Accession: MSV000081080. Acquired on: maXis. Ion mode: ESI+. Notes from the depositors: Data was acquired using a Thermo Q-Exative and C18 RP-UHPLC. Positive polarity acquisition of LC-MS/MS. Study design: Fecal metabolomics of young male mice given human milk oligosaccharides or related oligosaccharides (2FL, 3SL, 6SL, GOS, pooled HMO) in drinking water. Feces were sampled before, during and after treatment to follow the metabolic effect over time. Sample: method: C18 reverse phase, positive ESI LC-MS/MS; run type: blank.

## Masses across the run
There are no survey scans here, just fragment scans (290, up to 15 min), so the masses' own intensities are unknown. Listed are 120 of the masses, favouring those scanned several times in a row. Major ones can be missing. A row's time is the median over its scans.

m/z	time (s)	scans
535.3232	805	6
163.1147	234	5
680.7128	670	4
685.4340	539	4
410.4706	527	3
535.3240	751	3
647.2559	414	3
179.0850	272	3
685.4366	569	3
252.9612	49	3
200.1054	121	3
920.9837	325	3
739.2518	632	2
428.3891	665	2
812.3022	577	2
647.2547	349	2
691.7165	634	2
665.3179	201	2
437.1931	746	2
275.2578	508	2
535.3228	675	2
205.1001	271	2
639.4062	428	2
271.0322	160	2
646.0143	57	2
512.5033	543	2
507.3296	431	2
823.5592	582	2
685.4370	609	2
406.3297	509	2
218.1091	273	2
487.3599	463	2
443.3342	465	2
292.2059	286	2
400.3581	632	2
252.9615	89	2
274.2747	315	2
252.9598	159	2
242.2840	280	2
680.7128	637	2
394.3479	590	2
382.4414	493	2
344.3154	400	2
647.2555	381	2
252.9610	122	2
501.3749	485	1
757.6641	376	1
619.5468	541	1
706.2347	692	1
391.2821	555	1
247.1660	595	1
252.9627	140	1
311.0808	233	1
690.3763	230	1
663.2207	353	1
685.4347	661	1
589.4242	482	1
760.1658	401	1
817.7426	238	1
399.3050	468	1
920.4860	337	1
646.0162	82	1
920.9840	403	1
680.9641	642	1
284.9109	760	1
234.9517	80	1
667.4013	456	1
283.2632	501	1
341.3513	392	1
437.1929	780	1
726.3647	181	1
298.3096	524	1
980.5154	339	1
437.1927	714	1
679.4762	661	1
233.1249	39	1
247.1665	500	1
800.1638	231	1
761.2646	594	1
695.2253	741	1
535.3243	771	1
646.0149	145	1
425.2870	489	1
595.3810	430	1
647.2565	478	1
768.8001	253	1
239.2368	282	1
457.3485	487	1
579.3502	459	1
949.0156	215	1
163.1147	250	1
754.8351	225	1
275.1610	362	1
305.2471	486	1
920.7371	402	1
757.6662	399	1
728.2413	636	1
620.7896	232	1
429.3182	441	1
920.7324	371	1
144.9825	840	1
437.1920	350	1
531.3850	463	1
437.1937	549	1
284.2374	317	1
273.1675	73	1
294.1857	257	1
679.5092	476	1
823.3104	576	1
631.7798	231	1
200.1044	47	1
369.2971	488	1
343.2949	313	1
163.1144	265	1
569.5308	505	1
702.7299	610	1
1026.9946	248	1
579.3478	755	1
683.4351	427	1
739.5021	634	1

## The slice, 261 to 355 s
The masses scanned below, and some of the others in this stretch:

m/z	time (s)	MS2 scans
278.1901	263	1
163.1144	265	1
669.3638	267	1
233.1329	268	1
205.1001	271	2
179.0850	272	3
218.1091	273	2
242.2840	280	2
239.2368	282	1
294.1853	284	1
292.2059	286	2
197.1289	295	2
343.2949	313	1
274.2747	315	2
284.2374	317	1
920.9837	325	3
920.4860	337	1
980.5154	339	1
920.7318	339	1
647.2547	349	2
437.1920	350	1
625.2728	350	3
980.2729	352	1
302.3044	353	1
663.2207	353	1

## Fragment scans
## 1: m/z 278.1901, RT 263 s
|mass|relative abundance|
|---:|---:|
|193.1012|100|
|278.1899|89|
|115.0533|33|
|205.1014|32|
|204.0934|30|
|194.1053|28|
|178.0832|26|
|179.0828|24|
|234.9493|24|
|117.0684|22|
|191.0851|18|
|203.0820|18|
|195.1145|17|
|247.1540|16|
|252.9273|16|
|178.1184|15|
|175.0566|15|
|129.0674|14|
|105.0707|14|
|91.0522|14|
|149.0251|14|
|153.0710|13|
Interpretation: The ion is C20H24N+. Much of the strong signal is not assigned to this ion.

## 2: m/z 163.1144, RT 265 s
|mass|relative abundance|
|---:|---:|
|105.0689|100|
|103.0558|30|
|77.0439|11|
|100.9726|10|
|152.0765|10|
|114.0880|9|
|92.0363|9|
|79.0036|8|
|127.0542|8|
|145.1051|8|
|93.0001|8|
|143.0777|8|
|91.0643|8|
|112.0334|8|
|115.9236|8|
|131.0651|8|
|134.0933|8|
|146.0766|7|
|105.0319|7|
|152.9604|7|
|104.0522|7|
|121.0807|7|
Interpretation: No annotation.

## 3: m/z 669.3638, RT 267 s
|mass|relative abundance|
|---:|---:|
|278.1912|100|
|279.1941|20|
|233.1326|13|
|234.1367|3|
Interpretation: The ion is C42H50N2NaO4+.

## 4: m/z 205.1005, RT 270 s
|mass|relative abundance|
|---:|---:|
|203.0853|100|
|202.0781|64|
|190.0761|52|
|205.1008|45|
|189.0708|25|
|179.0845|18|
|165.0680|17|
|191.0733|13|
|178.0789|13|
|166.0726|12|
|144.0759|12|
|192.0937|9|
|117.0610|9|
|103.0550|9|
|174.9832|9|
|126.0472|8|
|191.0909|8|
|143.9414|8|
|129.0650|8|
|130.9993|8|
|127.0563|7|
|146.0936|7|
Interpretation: Tentative composition C16H13+. A better scan would help confirm this.

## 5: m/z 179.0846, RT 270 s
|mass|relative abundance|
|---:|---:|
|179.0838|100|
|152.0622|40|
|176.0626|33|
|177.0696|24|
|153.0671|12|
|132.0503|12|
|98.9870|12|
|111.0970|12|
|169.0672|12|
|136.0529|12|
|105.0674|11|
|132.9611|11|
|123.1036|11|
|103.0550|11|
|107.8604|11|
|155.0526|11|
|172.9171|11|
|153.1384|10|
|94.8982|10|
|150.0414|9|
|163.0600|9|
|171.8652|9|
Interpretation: Not annotated.

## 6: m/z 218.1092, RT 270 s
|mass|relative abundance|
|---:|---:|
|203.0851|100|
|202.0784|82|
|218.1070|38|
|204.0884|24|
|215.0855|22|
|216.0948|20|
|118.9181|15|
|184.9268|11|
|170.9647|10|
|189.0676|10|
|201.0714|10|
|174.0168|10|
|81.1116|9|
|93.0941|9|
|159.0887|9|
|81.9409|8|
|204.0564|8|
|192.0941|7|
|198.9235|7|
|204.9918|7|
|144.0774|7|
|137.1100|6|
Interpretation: Reads as metal adduct ion.

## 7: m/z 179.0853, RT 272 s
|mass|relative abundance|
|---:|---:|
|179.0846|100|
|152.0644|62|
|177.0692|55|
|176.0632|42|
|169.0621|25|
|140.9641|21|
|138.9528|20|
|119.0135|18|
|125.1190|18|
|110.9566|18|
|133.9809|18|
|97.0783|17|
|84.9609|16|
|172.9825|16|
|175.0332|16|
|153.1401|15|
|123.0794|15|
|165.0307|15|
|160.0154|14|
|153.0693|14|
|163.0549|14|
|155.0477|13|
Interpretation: Tentative composition C14H11+. A better scan would help confirm this.

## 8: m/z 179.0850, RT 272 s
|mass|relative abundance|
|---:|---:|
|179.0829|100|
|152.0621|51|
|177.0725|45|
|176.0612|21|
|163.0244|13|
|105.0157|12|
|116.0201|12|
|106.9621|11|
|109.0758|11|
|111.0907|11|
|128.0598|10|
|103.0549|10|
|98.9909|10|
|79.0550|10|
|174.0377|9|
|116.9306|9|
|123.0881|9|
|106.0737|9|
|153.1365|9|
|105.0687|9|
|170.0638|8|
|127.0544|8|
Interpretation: Tentative composition C14H11+. A better scan would help confirm this.

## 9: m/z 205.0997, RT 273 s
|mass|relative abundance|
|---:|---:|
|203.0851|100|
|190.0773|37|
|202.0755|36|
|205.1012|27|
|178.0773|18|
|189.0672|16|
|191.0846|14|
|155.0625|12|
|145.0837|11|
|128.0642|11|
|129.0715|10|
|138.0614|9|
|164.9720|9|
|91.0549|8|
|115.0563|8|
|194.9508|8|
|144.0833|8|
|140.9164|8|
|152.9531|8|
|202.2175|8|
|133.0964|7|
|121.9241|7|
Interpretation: By mass alone: 133.0964 C5H13N2O2+.

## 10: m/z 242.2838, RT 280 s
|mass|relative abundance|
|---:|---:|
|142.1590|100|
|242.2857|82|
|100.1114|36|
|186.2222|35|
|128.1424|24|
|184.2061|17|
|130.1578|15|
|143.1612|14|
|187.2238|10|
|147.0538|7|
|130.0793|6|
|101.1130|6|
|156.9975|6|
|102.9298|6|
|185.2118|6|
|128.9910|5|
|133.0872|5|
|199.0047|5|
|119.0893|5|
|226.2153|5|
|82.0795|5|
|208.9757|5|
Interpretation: By mass alone: 142.1590 C9H20N+, 100.1114 C6H14N+.

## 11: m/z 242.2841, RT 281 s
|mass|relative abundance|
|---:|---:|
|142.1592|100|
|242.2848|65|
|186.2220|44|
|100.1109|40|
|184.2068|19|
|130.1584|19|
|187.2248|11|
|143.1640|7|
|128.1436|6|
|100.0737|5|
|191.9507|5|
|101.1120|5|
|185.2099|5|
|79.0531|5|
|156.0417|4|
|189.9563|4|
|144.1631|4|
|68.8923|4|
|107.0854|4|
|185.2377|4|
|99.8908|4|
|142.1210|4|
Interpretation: The ion is C16H36N+. Likely class: Organonitrogen compounds. A better scan would help confirm this.
Fragment ions:
- 242.2848 C16H36N+ precursor
- 186.2220 C12H28N+ (C4H8 lost)
- 142.1592 C9H20N+
- 130.1584 C8H20N+
- 128.1436 C8H18N+
- 100.1109 C6H14N+

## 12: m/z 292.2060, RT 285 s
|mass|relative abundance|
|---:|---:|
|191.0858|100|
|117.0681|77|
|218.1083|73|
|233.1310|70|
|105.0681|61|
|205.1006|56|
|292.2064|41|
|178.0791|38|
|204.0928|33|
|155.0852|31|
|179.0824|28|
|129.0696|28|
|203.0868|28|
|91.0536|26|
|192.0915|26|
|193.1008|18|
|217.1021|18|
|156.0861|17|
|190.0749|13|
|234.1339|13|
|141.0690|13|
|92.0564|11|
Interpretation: The ion is C21H26N+.

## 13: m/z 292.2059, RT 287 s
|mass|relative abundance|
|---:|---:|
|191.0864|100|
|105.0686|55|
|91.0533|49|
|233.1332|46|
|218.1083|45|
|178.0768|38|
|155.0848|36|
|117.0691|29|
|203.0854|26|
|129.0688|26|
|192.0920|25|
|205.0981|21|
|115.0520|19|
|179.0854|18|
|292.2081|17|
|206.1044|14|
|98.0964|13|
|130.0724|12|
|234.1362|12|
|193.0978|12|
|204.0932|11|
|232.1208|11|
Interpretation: The ion is C21H26N+. A better scan would help confirm this.

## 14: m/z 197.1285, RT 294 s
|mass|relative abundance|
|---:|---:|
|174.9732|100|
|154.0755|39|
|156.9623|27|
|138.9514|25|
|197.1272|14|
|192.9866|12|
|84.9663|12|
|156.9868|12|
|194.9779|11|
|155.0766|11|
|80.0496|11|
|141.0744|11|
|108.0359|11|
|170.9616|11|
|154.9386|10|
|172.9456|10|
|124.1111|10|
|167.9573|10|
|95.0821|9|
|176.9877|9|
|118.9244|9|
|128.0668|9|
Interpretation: Tentative composition C10H17N2O2+. The call may need more than this one scan. Much of the strong signal is not assigned to this ion.

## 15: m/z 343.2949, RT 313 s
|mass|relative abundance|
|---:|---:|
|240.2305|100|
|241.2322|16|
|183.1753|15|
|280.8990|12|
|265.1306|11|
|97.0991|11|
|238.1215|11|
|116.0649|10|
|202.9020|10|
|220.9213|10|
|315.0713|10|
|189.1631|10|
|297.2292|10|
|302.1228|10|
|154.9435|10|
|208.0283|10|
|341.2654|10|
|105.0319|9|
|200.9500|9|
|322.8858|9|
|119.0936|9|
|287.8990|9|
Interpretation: The ion is C19H39N2O3+. A better scan would help confirm this.

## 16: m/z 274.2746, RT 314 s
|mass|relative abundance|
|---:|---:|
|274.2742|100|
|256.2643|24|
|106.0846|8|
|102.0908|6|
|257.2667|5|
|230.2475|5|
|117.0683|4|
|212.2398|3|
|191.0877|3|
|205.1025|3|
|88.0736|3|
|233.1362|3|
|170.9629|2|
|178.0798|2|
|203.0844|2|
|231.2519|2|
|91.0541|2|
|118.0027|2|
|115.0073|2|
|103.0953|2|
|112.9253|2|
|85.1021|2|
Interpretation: The ion is C16H36NO2+.

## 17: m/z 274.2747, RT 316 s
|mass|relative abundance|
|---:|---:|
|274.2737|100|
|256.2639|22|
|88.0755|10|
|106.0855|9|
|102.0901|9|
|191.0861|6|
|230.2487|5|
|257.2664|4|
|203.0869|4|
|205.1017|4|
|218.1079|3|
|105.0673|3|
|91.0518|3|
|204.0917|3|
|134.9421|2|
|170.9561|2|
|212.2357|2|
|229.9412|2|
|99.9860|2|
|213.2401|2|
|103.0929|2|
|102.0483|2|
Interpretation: The ion is C16H36NO2+.

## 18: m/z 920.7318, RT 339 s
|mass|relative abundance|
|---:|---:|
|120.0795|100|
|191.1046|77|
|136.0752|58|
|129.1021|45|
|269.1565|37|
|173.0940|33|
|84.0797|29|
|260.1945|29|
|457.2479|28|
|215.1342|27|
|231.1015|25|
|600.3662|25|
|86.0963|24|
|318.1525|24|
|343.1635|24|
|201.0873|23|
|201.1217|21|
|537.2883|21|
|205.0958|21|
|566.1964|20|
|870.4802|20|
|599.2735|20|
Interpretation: By mass alone: 136.0752 C8H10NO+, 129.1021 C6H13N2O+, 86.0963 C5H12N+.

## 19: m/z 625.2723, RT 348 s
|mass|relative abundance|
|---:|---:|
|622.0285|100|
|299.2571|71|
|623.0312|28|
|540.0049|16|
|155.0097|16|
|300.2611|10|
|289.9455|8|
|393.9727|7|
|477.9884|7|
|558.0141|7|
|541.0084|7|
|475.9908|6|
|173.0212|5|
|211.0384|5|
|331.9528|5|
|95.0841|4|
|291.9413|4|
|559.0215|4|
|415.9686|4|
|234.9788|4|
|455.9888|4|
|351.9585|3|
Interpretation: C24H51O14P2+; most likely C24H50O14P2 as [M+H]+. No structure assigned. Much of the strong signal is not assigned to this ion.

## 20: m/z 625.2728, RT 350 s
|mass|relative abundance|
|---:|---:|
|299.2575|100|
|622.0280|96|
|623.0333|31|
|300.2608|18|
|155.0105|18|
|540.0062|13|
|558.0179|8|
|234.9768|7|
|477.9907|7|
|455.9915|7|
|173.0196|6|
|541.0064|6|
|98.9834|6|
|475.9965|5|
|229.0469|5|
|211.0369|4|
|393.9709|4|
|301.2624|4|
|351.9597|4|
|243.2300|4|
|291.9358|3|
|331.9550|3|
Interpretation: C24H51O14P2+; most likely C24H50O14P2 as [M+H]+. No structure assigned. Much of the strong signal is not assigned to this ion.

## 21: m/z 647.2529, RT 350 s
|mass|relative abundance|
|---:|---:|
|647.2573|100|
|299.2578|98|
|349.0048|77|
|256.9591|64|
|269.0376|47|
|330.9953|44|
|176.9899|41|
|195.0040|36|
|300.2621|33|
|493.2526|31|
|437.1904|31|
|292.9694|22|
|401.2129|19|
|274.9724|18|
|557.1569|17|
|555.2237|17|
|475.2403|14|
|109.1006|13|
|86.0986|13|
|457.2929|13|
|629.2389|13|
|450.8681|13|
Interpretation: Mass differences fit H2O to 629.2389. By mass alone: 109.1006 C8H13+.

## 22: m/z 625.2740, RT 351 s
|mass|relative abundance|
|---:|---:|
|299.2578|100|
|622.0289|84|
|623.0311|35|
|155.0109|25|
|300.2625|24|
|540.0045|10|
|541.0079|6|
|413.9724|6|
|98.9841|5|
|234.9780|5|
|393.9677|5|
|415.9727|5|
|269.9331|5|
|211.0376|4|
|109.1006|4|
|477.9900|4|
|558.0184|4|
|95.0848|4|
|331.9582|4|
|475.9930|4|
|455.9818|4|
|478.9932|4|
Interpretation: C24H51O14P2+; most likely C24H50O14P2 as [M+H]+. No structure assigned. Much of the strong signal is not assigned to this ion.

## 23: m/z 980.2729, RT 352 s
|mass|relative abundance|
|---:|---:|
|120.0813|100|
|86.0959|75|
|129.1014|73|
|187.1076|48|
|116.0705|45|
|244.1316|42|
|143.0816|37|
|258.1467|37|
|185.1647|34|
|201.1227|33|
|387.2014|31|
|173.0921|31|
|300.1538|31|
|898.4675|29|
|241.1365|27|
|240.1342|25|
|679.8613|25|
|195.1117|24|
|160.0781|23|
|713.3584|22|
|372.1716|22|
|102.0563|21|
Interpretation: By mass alone: 173.0921 C7H13N2O3+, 143.0816 C6H11N2O2+, 116.0705 C5H10NO2+, 86.0959 C5H12N+.

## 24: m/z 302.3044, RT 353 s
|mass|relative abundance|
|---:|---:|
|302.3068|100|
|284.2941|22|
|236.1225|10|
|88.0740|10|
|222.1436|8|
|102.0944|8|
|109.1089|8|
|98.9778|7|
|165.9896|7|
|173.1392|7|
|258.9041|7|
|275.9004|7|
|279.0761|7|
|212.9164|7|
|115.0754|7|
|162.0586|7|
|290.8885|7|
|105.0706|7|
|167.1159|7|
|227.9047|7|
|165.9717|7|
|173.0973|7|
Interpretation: Mass differences fit H2O to 284.2941.

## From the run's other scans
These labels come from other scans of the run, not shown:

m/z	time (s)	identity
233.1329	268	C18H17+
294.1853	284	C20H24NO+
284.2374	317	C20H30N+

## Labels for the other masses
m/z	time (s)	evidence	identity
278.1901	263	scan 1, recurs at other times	probably C20H24N+ (the spectrum may be mixed) (perhaps background, or a peak's tail)
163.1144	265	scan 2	no label
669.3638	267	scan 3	probably C42H50N2NaO4+
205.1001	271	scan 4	tentatively C16H13+
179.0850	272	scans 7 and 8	tentatively C14H11+
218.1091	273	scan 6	probably a metal adduct ion
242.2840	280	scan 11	probably C16H36N+
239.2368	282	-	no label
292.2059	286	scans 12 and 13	probably C21H26N+
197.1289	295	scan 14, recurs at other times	tentatively C10H17N2O2+ (the spectrum may be mixed) (perhaps background, or a peak's tail)
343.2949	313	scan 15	probably C19H39N2O3+
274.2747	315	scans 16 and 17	probably C16H36NO2+
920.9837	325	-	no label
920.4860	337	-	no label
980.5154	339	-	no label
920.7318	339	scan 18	no label
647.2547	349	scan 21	no label
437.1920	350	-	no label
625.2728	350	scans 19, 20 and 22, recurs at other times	probably C24H50O14P2 [M+H]+ (the spectrum may be mixed) (perhaps background, or a peak's tail)
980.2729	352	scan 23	no label
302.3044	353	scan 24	no label
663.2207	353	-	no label